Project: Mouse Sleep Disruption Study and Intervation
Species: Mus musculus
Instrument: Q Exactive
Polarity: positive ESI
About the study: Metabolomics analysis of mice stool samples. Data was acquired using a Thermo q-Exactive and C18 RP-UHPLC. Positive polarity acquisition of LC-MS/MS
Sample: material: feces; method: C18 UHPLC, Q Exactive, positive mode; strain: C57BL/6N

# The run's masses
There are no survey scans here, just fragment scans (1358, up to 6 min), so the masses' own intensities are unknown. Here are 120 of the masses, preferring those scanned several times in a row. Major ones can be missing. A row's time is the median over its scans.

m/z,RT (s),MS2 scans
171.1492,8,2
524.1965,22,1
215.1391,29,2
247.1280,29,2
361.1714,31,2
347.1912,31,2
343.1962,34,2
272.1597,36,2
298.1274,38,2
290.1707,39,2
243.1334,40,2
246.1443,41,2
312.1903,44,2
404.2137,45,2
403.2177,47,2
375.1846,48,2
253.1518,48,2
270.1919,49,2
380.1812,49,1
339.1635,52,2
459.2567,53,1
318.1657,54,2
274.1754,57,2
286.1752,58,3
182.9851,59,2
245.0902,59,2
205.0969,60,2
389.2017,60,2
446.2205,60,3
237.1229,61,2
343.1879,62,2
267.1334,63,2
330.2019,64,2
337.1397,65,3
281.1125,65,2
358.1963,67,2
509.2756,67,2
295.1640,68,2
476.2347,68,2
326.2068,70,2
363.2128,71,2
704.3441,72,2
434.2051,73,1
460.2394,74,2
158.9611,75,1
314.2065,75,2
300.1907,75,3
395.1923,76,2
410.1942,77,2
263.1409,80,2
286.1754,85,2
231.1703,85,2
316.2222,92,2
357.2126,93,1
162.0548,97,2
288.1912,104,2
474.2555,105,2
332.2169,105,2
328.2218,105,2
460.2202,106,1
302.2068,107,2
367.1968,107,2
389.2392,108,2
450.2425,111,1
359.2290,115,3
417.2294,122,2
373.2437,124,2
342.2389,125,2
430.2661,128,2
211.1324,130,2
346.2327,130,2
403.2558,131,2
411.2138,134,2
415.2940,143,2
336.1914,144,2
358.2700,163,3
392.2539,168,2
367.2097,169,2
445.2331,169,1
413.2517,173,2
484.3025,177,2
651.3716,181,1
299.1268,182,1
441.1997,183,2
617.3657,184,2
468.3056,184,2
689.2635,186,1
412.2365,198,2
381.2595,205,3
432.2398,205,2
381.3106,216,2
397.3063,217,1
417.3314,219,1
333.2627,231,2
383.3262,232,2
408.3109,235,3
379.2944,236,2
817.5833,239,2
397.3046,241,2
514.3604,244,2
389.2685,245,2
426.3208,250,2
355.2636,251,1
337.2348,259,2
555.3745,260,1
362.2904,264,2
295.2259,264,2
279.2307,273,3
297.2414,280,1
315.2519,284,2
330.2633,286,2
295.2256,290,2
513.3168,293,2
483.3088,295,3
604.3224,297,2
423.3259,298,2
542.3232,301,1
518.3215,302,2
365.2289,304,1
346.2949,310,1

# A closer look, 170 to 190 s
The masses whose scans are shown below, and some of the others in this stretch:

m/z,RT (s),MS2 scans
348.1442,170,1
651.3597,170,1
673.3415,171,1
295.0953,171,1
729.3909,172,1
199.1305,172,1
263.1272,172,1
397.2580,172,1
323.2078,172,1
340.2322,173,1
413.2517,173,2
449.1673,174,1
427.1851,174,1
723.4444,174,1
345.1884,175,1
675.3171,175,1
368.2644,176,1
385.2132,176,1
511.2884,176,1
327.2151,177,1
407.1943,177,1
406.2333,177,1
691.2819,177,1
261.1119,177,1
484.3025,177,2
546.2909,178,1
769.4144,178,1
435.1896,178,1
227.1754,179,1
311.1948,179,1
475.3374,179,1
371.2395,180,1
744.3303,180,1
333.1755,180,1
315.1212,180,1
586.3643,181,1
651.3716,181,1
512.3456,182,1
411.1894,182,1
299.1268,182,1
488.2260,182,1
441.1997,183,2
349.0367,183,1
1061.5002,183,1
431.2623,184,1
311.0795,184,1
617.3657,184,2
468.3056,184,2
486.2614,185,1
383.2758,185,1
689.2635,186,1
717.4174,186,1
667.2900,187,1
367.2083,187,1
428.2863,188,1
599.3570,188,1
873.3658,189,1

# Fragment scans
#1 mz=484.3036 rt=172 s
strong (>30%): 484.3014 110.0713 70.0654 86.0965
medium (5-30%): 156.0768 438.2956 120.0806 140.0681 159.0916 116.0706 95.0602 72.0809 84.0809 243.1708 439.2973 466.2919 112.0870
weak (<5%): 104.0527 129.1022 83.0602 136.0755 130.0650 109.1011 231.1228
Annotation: Tentative composition C24H42N3O7+. This scan alone may not settle the call.
Peak assignments: m/z 70.0654 C4H8N+; m/z 72.0809 C4H10N+; m/z 83.0602 C4H7N2+; m/z 84.0809 C5H10N+; m/z 86.0965 C5H12N+; m/z 95.0602 C5H7N2+; m/z 109.1011 C8H13+; m/z 110.0713 C5H8N3+; m/z 112.0870 C5H10N3+; m/z 116.0706 C5H10NO2+; m/z 120.0806 C8H10N+; m/z 129.1022 C6H13N2O+; m/z 130.0650 C9H8N+; m/z 136.0755 C8H10NO+; m/z 156.0768 C6H10N3O2+; m/z 159.0916 C10H11N2+; m/z 231.1228 C11H19O5+; m/z 243.1708 C12H23N2O3+; m/z 438.2956 C23H40N3O5+ (loss of CH2O2); m/z 466.2919 C24H40N3O6+ (loss of H2O); m/z 484.3014 C24H42N3O7+ (precursor)

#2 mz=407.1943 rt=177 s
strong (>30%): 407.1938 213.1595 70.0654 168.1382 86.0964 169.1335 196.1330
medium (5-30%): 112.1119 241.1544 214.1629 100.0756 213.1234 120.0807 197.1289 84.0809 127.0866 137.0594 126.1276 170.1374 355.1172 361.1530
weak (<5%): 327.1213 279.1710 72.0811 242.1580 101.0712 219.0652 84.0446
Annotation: Ion C22H28N2NaO4+, likely [M+Na]+ of C22H28N2O4; structure open. Another ion of the same compound would help confirm this.
Peak assignments: m/z 70.0654 C4H8N+; m/z 72.0811 C4H10N+; m/z 84.0446 C4H6NO+; m/z 84.0809 C5H10N+; m/z 86.0964 C5H12N+; m/z 100.0756 C5H10NO+; m/z 101.0712 C4H9N2O+; m/z 112.1119 C7H14N+; m/z 120.0807 C8H10N+; m/z 126.1276 C8H16N+; m/z 127.0866 C6H11N2O+; m/z 137.0594 C8H9O2+; m/z 168.1382 C10H18NO+; m/z 169.1335 C9H17N2O+; m/z 196.1330 C11H18NO2+; m/z 213.1595 C11H21N2O2+; m/z 219.0652 C12H11O4+; m/z 361.1530 C20H22N2NaO3+ (loss of C2H6O); m/z 407.1938 C22H28N2NaO4+ (precursor)

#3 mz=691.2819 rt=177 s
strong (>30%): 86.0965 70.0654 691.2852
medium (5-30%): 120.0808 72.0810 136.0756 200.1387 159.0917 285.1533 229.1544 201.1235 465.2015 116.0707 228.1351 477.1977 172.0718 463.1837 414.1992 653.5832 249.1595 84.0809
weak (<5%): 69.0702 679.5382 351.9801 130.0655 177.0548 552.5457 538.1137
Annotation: Tentative composition C35H44N2NaO11+. Another ion of the same compound would help confirm this.
Peak assignments: m/z 69.0702 C5H9+; m/z 70.0654 C4H8N+; m/z 72.0810 C4H10N+; m/z 84.0809 C5H10N+; m/z 86.0965 C5H12N+; m/z 116.0707 C5H10NO2+; m/z 120.0808 C8H10N+; m/z 130.0655 C9H8N+; m/z 136.0756 C8H10NO+; m/z 159.0917 C10H11N2+; m/z 177.0548 C10H9O3+; m/z 228.1351 C13H19NNaO+; m/z 229.1544 C11H21N2O3+; m/z 285.1533 C11H25O8+; m/z 477.1977 C25H30N2NaO6+; m/z 691.2852 C35H44N2NaO11+ (precursor)

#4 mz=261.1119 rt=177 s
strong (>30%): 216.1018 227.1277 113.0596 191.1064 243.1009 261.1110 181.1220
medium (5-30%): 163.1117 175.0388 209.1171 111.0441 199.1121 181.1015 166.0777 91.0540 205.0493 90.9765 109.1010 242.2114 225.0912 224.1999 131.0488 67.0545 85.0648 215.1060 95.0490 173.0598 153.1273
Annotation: Ion C15H17O4+, likely [M+H]+ of C15H16O4; structure open.
Peak assignments: m/z 67.0545 C5H7+; m/z 85.0648 C5H9O+; m/z 91.0540 C7H7+; m/z 95.0490 C6H7O+; m/z 109.1010 C8H13+; m/z 111.0441 C6H7O2+; m/z 113.0596 C6H9O2+; m/z 131.0488 C9H7O+; m/z 163.1117 C11H15O+ (loss of C4H2O3); m/z 166.0777 C13H10+•; m/z 173.0598 C11H9O2+ (loss of C4H8O2); m/z 175.0388 C10H7O3+ (loss of C5H10O); m/z 181.1015 C14H13+ (loss of CH4O4); m/z 191.1064 C12H15O2+ (loss of C3H2O2); m/z 199.1121 C14H15O+ (loss of CH2O3); m/z 205.0493 C11H9O4+ (loss of C4H8); m/z 215.1060 C14H15O2+ (loss of CH2O2); m/z 225.0912 C15H13O2+ (loss of 2 H2O); m/z 243.1009 C15H15O3+ (loss of H2O); m/z 261.1110 C15H17O4+ (precursor)

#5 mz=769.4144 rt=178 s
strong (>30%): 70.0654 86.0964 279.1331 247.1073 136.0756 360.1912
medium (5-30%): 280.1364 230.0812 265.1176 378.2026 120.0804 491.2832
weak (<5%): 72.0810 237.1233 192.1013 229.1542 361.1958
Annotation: Elutes with scan 2, and together they fit one molecule, C22H28N2O4, as [M+Na]+ there and [2M+H]+ here. The ion is then C44H57N4O8+.
Peak assignments: m/z 70.0654 C4H8N+; m/z 72.0810 C4H10N+; m/z 86.0964 C5H12N+; m/z 120.0804 C8H10N+; m/z 136.0756 C8H10NO+; m/z 192.1013 C11H14NO2+; m/z 229.1542 C11H21N2O3+; m/z 230.0812 C13H12NO3+; m/z 237.1233 C12H17N2O3+; m/z 247.1073 C13H15N2O3+; m/z 265.1176 C13H17N2O4+; m/z 279.1331 C14H19N2O4+; m/z 360.1912 C19H26N3O4+; m/z 378.2026 C19H28N3O5+

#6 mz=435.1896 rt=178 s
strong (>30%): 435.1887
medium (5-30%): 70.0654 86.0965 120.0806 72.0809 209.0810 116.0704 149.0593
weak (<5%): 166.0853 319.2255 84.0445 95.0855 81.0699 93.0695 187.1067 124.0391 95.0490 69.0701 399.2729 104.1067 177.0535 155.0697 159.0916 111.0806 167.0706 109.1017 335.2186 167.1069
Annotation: Ion C23H28N2NaO5+, likely [M+Na]+ of C23H28N2O5; structure open. Class: Cinnamic acids and derivatives. Another ion of the same compound would help confirm this.
Peak assignments: m/z 69.0701 C5H9+; m/z 70.0654 C4H8N+; m/z 72.0809 C4H10N+; m/z 81.0699 C6H9+; m/z 84.0445 C4H6NO+; m/z 86.0965 C5H12N+; m/z 93.0695 C7H9+; m/z 95.0490 C6H7O+; m/z 95.0855 C7H11+; m/z 104.1067 C5H14NO+; m/z 109.1017 C8H13+; m/z 111.0806 C7H11O+; m/z 116.0704 C5H10NO2+; m/z 120.0806 C8H10N+; m/z 124.0391 C6H6NO2+; m/z 149.0593 C9H9O2+; m/z 155.0697 C8H11O3+; m/z 159.0916 C10H11N2+; m/z 166.0853 C9H12NO2+; m/z 167.0706 C9H11O3+; m/z 167.1069 C10H15O2+; m/z 177.0535 C10H9O3+; m/z 187.1067 C8H15N2O3+; m/z 209.0810 C11H13O4+; m/z 435.1887 C23H28N2NaO5+ (precursor)

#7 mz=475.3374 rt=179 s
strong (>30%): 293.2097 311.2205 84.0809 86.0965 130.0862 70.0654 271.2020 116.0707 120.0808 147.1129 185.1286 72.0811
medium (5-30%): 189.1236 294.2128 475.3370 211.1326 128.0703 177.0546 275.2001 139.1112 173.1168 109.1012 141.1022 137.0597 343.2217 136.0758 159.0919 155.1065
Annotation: Tentative composition C24H47N2O7+.
Peak assignments: m/z 70.0654 C4H8N+; m/z 72.0811 C4H10N+; m/z 84.0809 C5H10N+; m/z 86.0965 C5H12N+; m/z 109.1012 C8H13+; m/z 116.0707 C5H10NO2+; m/z 120.0808 C8H10N+; m/z 128.0703 C6H10NO2+; m/z 130.0862 C6H12NO2+; m/z 136.0758 C8H10NO+; m/z 137.0597 C8H9O2+; m/z 139.1112 C9H15O+; m/z 141.1022 C7H13N2O+; m/z 147.1129 C6H15N2O2+; m/z 155.1065 C9H15O2+; m/z 159.0919 C10H11N2+; m/z 173.1168 C9H17O3+; m/z 177.0546 C10H9O3+; m/z 185.1286 C9H17N2O2+; m/z 189.1236 C8H17N2O3+; m/z 211.1326 C12H19O3+; m/z 271.2020 C14H27N2O3+; m/z 311.2205 C18H31O4+; m/z 343.2217 C17H31N2O5+; m/z 475.3370 C24H47N2O7+ (precursor)

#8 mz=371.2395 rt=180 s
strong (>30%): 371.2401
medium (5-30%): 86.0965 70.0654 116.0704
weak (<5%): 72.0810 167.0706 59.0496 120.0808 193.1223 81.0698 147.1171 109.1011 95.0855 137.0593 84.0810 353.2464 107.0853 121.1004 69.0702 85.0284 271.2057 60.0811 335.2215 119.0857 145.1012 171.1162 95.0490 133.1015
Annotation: Small ions: 147.1171 C11H15+, 121.1004 C9H13+, 120.0808 C8H10N+, 116.0704 C5H10NO2+, 109.1011 C8H13+, 107.0853 C8H11+, 95.0855 C7H11+, 86.0965 C5H12N+, 85.0284 C4H5O2+, 84.0810 C5H10N+, 81.0698 C6H9+, 72.0810 C4H10N+, 70.0654 C4H8N+, 69.0702 C5H9+, 60.0811 C3H10N+, 59.0496 C3H7O+. No confident formula. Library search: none.

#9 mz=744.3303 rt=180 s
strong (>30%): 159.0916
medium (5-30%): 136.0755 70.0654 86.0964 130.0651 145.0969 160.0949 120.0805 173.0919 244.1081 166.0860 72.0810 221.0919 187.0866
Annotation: Small ions: 159.0916 C10H11N2+, 145.0969 C6H13N2O2+, 130.0651 C9H8N+, 120.0805 C8H10N+, 86.0964 C5H12N+, 72.0810 C4H10N+, 70.0654 C4H8N+. No confident formula. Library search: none.

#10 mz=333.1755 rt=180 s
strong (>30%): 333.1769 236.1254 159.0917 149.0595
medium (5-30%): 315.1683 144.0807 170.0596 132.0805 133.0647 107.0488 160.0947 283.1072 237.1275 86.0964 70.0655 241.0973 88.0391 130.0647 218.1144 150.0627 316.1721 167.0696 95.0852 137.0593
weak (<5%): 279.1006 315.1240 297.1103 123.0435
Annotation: Ion C16H26N2NaO4+, likely [M+Na]+ of C16H26N2O4; structure open.
Peak assignments: m/z 70.0655 C4H8N+; m/z 86.0964 C5H12N+; m/z 88.0391 C3H6NO2+; m/z 95.0852 C7H11+; m/z 107.0488 C7H7O+; m/z 123.0435 C7H7O2+; m/z 130.0647 C9H8N+; m/z 132.0805 C9H10N+; m/z 133.0647 C9H9O+; m/z 137.0593 C8H9O2+; m/z 144.0807 C10H10N+; m/z 149.0595 C9H9O2+; m/z 159.0917 C10H11N2+; m/z 167.0696 C9H11O3+; m/z 170.0596 C11H8NO+; m/z 218.1144 C11H17NNaO2+; m/z 236.1254 C11H19NNaO3+ (loss of C5H7NO); m/z 315.1683 C16H24N2NaO3+ (loss of H2O); m/z 333.1769 C16H26N2NaO4+ (precursor)

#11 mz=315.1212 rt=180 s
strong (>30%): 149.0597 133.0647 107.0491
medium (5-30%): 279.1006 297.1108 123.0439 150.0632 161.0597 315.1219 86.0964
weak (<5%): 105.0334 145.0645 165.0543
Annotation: Ion C18H19O5+, likely [M+H]+ of C18H18O5; structure open. Class: Furanoid lignans.
Peak assignments: m/z 105.0334 C7H5O+; m/z 107.0491 C7H7O+; m/z 123.0439 C7H7O2+; m/z 133.0647 C9H9O+; m/z 145.0645 C10H9O+; m/z 149.0597 C9H9O2+; m/z 161.0597 C10H9O2+; m/z 165.0543 C9H9O3+; m/z 279.1006 C18H15O3+ (loss of 2 H2O); m/z 297.1108 C18H17O4+ (loss of H2O); m/z 315.1219 C18H19O5+ (precursor)
Structure candidates for C18H18O5 [M+H]+, most likely first: 4-Hydroxyenterolactone, O=C1OCC(Cc2cccc(O)c2)C1Cc1ccc(O)c(O)c1, p=0.23; 4'-Hydroxyenterolactone, O=C1OCC(Cc2ccc(O)c(O)c2)C1Cc1cccc(O)c1, p=0.20; 5-Hydroxyenterolactone, O=C1OCC(Cc2cccc(O)c2)C1Cc1cc(O)cc(O)c1, p=0.06; 2'-Hydroxyenterolactone, O=C1OCC(Cc2cccc(O)c2O)C1Cc1cccc(O)c1, p=0.05; not listed, p=0.46

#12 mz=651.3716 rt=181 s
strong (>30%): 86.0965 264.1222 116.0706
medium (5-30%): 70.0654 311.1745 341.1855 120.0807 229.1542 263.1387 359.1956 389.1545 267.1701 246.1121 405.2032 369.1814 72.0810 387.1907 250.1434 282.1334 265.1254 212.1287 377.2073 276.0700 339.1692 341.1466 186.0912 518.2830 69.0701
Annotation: Tentative composition C29H52N6NaO9+. Another ion of the same compound would help confirm this.
Peak assignments: m/z 69.0701 C5H9+; m/z 70.0654 C4H8N+; m/z 72.0810 C4H10N+; m/z 86.0965 C5H12N+; m/z 116.0706 C5H10NO2+; m/z 120.0807 C8H10N+; m/z 186.0912 C12H12NO+; m/z 212.1287 C11H18NO3+; m/z 229.1542 C11H21N2O3+; m/z 246.1121 C14H16NO3+; m/z 250.1434 C14H20NO3+; m/z 377.2073 C20H29N2O5+; m/z 387.1907 C19H28N2NaO5+

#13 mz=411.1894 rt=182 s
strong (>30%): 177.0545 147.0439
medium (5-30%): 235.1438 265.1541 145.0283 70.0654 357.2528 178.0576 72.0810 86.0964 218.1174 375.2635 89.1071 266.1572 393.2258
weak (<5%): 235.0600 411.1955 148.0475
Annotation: Tentatively COc1cc(C=CC(=O)NCCCCNC(=O)C=Cc2ccc(O)cc2)ccc1O (C23H26N2O5, [M+H]+). Class: Cinnamic acids and derivatives.
Peak assignments: m/z 70.0654 C4H8N+; m/z 72.0810 C4H10N+; m/z 86.0964 C5H12N+; m/z 89.1071 C4H13N2+; m/z 145.0283 C9H5O2+; m/z 147.0439 C9H7O2+; m/z 177.0545 C10H9O3+; m/z 218.1174 C13H16NO2+; m/z 235.0600 C12H11O5+; m/z 235.1438 C13H19N2O2+; m/z 265.1541 C14H21N2O3+; m/z 411.1955 C23H27N2O5+ (precursor)
Structure candidates for C23H26N2O5 [M+H]+, most likely first: COc1cc(C=CC(=O)NCCCCNC(=O)C=Cc2ccc(O)cc2)ccc1O, p=0.70; Coumaroyl feruloylputrescine, COc1cc(C=CC(=O)N(CCCCN)C(=O)C=Cc2ccc(O)cc2)ccc1O, p=0.04; not listed, p=0.26

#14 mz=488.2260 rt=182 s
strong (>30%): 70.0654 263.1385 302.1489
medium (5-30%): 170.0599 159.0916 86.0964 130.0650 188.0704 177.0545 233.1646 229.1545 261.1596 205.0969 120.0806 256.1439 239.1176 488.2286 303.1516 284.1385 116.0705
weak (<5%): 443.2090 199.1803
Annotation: [M+H]+ of C27H29N5O4; probably NC(Cc1c[nH]c2ccccc12)C(=O)N1CCCC1C(=O)NC(Cc1c[nH]c2ccccc12)C(=O)O or a near isomer.
Peak assignments: m/z 70.0654 C4H8N+; m/z 86.0964 C5H12N+; m/z 116.0705 C5H10NO2+; m/z 120.0806 C8H10N+; m/z 130.0650 C9H8N+; m/z 159.0916 C10H11N2+; m/z 170.0599 C11H8NO+; m/z 177.0545 C10H9O3+; m/z 188.0704 C11H10NO2+; m/z 205.0969 C11H13N2O2+; m/z 229.1545 C11H21N2O3+; m/z 233.1646 C14H21N2O+; m/z 239.1176 C15H15N2O+; m/z 256.1439 C15H18N3O+; m/z 261.1596 C15H21N2O2+; m/z 263.1385 C14H19N2O3+; m/z 284.1385 C16H18N3O2+; m/z 302.1489 C16H20N3O3+; m/z 443.2090 C26H27N4O3+ (loss of CH3NO); m/z 488.2286 C27H30N5O4+ (precursor)

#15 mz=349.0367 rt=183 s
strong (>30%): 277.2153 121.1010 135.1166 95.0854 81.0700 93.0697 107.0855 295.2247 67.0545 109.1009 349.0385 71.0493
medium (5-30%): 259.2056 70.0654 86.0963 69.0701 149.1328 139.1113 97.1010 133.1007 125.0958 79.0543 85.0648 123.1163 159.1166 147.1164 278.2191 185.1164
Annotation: Small ions: 147.1164 C11H15+, 135.1166 C10H15+, 133.1007 C10H13+, 123.1163 C9H15+, 121.1010 C9H13+, 109.1009 C8H13+, 107.0855 C8H11+, 97.1010 C7H13+, 95.0854 C7H11+, 93.0697 C7H9+, 86.0963 C5H12N+, 81.0700 C6H9+, 79.0543 C6H7+, 70.0654 C4H8N+, 69.0701 C5H9+, 67.0545 C5H7+. No confident formula. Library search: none.

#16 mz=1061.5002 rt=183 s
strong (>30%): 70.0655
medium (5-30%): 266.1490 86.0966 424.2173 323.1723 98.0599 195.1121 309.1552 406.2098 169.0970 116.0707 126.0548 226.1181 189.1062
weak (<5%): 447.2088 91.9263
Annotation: Small ions: 116.0707 C5H10NO2+, 86.0966 C5H12N+, 70.0655 C4H8N+. No confident formula. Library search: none.

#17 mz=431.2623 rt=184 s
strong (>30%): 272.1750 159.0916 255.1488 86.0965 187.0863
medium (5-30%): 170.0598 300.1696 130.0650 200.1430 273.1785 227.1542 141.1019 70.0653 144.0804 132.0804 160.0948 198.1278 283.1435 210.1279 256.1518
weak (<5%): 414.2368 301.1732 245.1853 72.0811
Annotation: Tentatively CCC(C)C(NC(=O)C(N)Cc1c[nH]c2ccccc12)C(=O)NC(CC(C)C)C(=O)O or a related isomer (C23H34N4O4, [M+H]+).
Peak assignments: m/z 70.0653 C4H8N+; m/z 72.0811 C4H10N+; m/z 86.0965 C5H12N+; m/z 130.0650 C9H8N+; m/z 132.0804 C9H10N+; m/z 141.1019 C7H13N2O+; m/z 144.0804 C10H10N+; m/z 159.0916 C10H11N2+; m/z 170.0598 C11H8NO+; m/z 187.0863 C11H11N2O+; m/z 198.1278 C14H16N+; m/z 200.1430 C14H18N+; m/z 210.1279 C15H16N+; m/z 227.1542 C15H19N2+; m/z 245.1853 C12H25N2O3+; m/z 255.1488 C16H19N2O+; m/z 272.1750 C16H22N3O+; m/z 283.1435 C17H19N2O2+; m/z 300.1696 C17H22N3O2+; m/z 414.2368 C23H32N3O4+ (loss of NH3)
Structure candidates for C23H34N4O4 [M+H]+, most likely first: CCC(C)C(NC(=O)C(N)Cc1c[nH]c2ccccc12)C(=O)NC(CC(C)C)C(=O)O, p=0.13; CCC(C)C(NC(=O)C(CC(C)C)NC(=O)C(N)Cc1c[nH]c2ccccc12)C(=O)O, p=0.11; CCC(C)C(NC(=O)C(NC(=O)C(N)Cc1c[nH]c2ccccc12)C(C)CC)C(=O)O, p=0.09; CC(C)CC(NC(=O)C(CC(C)C)NC(=O)C(N)Cc1c[nH]c2ccccc12)C(=O)O, p=0.09; not listed, p=0.58

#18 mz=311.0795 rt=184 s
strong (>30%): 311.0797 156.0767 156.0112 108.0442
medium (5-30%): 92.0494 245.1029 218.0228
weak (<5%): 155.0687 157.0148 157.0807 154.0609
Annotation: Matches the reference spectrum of Sulfadimethoxine. Formula C12H14N4O4S, ion [M+H]+, structure COc1nc(NS(=O)(=O)c2ccc(N)cc2)cc(OC)n1. The spectrum does not separate it from Sulfadoxine (COc1ncnc(NS(=O)(=O)c2ccc(N)cc2)c1OC). Compound class: Benzene and substituted derivatives.
Peak assignments: m/z 92.0494 C6H6N+; m/z 108.0442 C6H6NO+; m/z 154.0609 C6H8N3O2+; m/z 156.0112 C6H6NO2S+; m/z 156.0767 C6H10N3O2+; m/z 218.0228 C6H8N3O4S+ (loss of C6H7N); m/z 245.1029 C12H13N4O2+ (loss of H2O2S); m/z 311.0797 C12H15N4O4S+ (precursor)

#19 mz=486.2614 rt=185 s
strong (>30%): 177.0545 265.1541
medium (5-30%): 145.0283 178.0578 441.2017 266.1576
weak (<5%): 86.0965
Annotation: Candidate ion formulas, none certain: C23H40N3O6S+, score 0.10. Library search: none.

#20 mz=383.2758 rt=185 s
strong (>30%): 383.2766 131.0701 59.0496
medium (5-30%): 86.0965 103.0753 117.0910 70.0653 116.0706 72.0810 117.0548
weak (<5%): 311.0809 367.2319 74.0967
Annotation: Small ions: 117.0548 C5H9O3+, 116.0706 C5H10NO2+, 86.0965 C5H12N+, 74.0967 C4H12N+, 72.0810 C4H10N+, 70.0653 C4H8N+, 59.0496 C3H7O+. No confident formula. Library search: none.

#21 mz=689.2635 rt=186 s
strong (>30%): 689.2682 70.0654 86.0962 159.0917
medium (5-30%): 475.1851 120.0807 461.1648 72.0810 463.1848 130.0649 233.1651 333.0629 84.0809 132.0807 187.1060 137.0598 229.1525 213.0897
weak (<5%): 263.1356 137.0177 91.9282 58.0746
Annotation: Tentative composition C35H42N2NaO11+. Another ion of the same compound would help confirm this.
Peak assignments: m/z 70.0654 C4H8N+; m/z 72.0810 C4H10N+; m/z 84.0809 C5H10N+; m/z 86.0962 C5H12N+; m/z 120.0807 C8H10N+; m/z 130.0649 C9H8N+; m/z 132.0807 C9H10N+; m/z 137.0598 C8H9O2+; m/z 159.0917 C10H11N2+; m/z 187.1060 C6H16N2NaO3+; m/z 229.1525 C9H22N2NaO3+; m/z 233.1651 C14H21N2O+; m/z 263.1356 C12H20N2NaO3+; m/z 689.2682 C35H42N2NaO11+ (precursor)

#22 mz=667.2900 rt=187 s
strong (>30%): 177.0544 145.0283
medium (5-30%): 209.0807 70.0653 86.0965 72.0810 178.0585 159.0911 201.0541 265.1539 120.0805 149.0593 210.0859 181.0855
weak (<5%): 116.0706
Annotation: Tentative composition C35H43N2O11+. This scan alone may not settle the call.
Peak assignments: m/z 70.0653 C4H8N+; m/z 72.0810 C4H10N+; m/z 86.0965 C5H12N+; m/z 116.0706 C5H10NO2+; m/z 120.0805 C8H10N+; m/z 145.0283 C9H5O2+; m/z 149.0593 C9H9O2+; m/z 159.0911 C10H11N2+; m/z 177.0544 C10H9O3+; m/z 181.0855 C10H13O3+; m/z 201.0541 C12H9O3+; m/z 209.0807 C11H13O4+; m/z 265.1539 C14H21N2O3+

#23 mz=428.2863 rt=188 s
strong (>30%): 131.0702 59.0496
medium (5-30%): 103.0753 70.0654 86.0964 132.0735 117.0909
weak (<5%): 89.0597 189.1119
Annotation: Ion C19H42NO9+, likely [M+NH4]+ of C19H38O9; structure open.
Peak assignments: m/z 59.0496 C3H7O+; m/z 89.0597 C4H9O2+; m/z 103.0753 C5H11O2+; m/z 117.0909 C6H13O2+; m/z 131.0702 C6H11O3+; m/z 189.1119 C9H17O4+

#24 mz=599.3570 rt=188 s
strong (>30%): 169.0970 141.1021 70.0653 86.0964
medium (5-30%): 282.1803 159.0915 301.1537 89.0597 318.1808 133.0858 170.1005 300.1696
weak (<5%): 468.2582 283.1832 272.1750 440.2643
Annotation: Tentatively CCC(C)C(NC(=O)C(C)NC(=O)C1CCCN1C(=O)C(N)Cc1c[nH]c2ccccc12)C(=O)NC(CC(C)C)C(=O)O or a related isomer (C31H46N6O6, [M+H]+). Class: Polypeptides.
Peak assignments: m/z 70.0653 C4H8N+; m/z 86.0964 C5H12N+; m/z 141.1021 C7H13N2O+; m/z 159.0915 C10H11N2+; m/z 169.0970 C8H13N2O2+; m/z 272.1750 C16H22N3O+; m/z 282.1803 C14H24N3O3+; m/z 300.1696 C17H22N3O2+; m/z 301.1537 C17H21N2O3+; m/z 318.1808 C17H24N3O3+; m/z 440.2643 C24H34N5O3+; m/z 468.2582 C25H34N5O4+

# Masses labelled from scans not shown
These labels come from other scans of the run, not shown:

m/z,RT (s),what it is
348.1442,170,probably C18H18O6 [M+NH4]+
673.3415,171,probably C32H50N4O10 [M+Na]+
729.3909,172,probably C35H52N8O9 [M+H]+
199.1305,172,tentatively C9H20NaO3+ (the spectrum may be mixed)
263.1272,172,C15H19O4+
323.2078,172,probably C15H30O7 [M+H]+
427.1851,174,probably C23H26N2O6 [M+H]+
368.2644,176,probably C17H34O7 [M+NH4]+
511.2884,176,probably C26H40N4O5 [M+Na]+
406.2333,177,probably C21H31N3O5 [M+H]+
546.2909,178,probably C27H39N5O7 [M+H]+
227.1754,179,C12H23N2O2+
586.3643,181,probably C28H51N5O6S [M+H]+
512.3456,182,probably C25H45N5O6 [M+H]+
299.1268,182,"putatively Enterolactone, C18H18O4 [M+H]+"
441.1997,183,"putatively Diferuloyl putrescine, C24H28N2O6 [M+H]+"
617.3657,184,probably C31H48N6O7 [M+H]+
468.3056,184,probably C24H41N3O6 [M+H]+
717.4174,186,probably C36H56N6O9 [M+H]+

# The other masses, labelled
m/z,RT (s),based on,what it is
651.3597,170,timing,probably [M+H]+ of the molecule that gives 673.3415 (C32H50N4O10)
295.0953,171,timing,probably [M+H-2H2O]+ of the molecule that gives 348.1442 (C18H18O6)
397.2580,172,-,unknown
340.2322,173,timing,probably [M+NH4]+ of the molecule that gives 323.2078 (C15H30O7)
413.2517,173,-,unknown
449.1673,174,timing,probably [M+Na]+ of the molecule that gives 427.1851 (C23H26N2O6)
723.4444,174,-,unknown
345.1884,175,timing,probably [M+Na]+ of the molecule that gives 323.2078 (C15H30O7)
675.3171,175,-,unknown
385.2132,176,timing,probably [M+H]+ of the molecule that gives 407.1943 (C22H28N2O4)
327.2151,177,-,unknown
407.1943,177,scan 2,probably C22H28N2O4 [M+Na]+
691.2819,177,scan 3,tentatively C35H44N2NaO11+
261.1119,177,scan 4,probably C15H16O4 [M+H]+
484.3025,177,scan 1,tentatively C24H42N3O7+
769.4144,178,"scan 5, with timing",probably [2M+H]+ of the molecule that gives 407.1943 (C22H28N2O4)
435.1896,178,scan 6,probably C23H28N2O5 [M+Na]+
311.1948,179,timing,probably [M+H]+ of the molecule that gives 333.1755 (C16H26N2O4)
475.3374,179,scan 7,tentatively C24H47N2O7+
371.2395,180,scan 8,unknown
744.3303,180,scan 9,unknown
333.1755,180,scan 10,probably C16H26N2O4 [M+Na]+
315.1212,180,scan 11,probably C18H18O5 [M+H]+
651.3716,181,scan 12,tentatively C29H52N6NaO9+
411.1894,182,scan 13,"tentatively COc1cc(C=CC(=O)NCCCCNC(=O)C=Cc2ccc(O)cc2)ccc1O, C23H26N2O5 [M+H]+"
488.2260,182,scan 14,"likely NC(Cc1c[nH]c2ccccc12)C(=O)N1CCCC1C(=O)NC(Cc1c[nH]c2ccccc12)C(=O)O or an isomer, C27H29N5O4 [M+H]+"
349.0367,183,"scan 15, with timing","probably [M+K]+ of the molecule that gives 311.0795 (putatively Sulfadimethoxine or an isomer), often an added standard"
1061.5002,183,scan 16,unknown
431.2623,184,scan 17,"tentatively CCC(C)C(NC(=O)C(N)Cc1c[nH]c2ccccc12)C(=O)NC(CC(C)C)C(=O)O or an isomer, C23H34N4O4 [M+H]+"
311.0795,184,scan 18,"putatively Sulfadimethoxine or an isomer, C12H14N4O4S [M+H]+, often an added standard"
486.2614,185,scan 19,unknown
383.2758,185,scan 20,unknown
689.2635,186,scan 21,tentatively C35H42N2NaO11+
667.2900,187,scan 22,tentatively C35H43N2O11+
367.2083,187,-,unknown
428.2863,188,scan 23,probably C19H38O9 [M+NH4]+
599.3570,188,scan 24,"tentatively CCC(C)C(NC(=O)C(C)NC(=O)C1CCCN1C(=O)C(N)Cc1c[nH]c2ccccc12)C(=O)NC(CC(C)C)C(=O)O or an isomer, C31H46N6O6 [M+H]+"
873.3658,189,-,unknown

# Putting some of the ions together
- At 170 s, 2 masses probably come from one molecule, C18H18O6: 348.1442 [M+NH4]+ and 295.0953 [M+H-2H2O]+.
- At 171 s, 2 masses probably come from one molecule, C32H50N4O10: 673.3415 [M+Na]+ and 651.3597 [M+H]+.
- At 172 s, 3 masses probably come from one molecule, C15H30O7: 323.2078 [M+H]+, 345.1884 [M+Na]+ and 340.2322 [M+NH4]+.
- At 174 s, 2 masses probably come from one molecule, C23H26N2O6: 427.1851 [M+H]+ and 449.1673 [M+Na]+.
- At 177 s, 3 masses probably come from one molecule, C22H28N2O4: 407.1943 [M+Na]+, 385.2132 [M+H]+ and 769.4144 [2M+H]+.
- At 180 s, 2 masses probably come from one molecule, C16H26N2O4: 333.1755 [M+Na]+ and 311.1948 [M+H]+.
- At 184 s, 2 masses probably come from one molecule, putatively Sulfadimethoxine or an isomer (C12H14N4O4S), often an added standard: 311.0795 [M+H]+ and 349.0367 [M+K]+.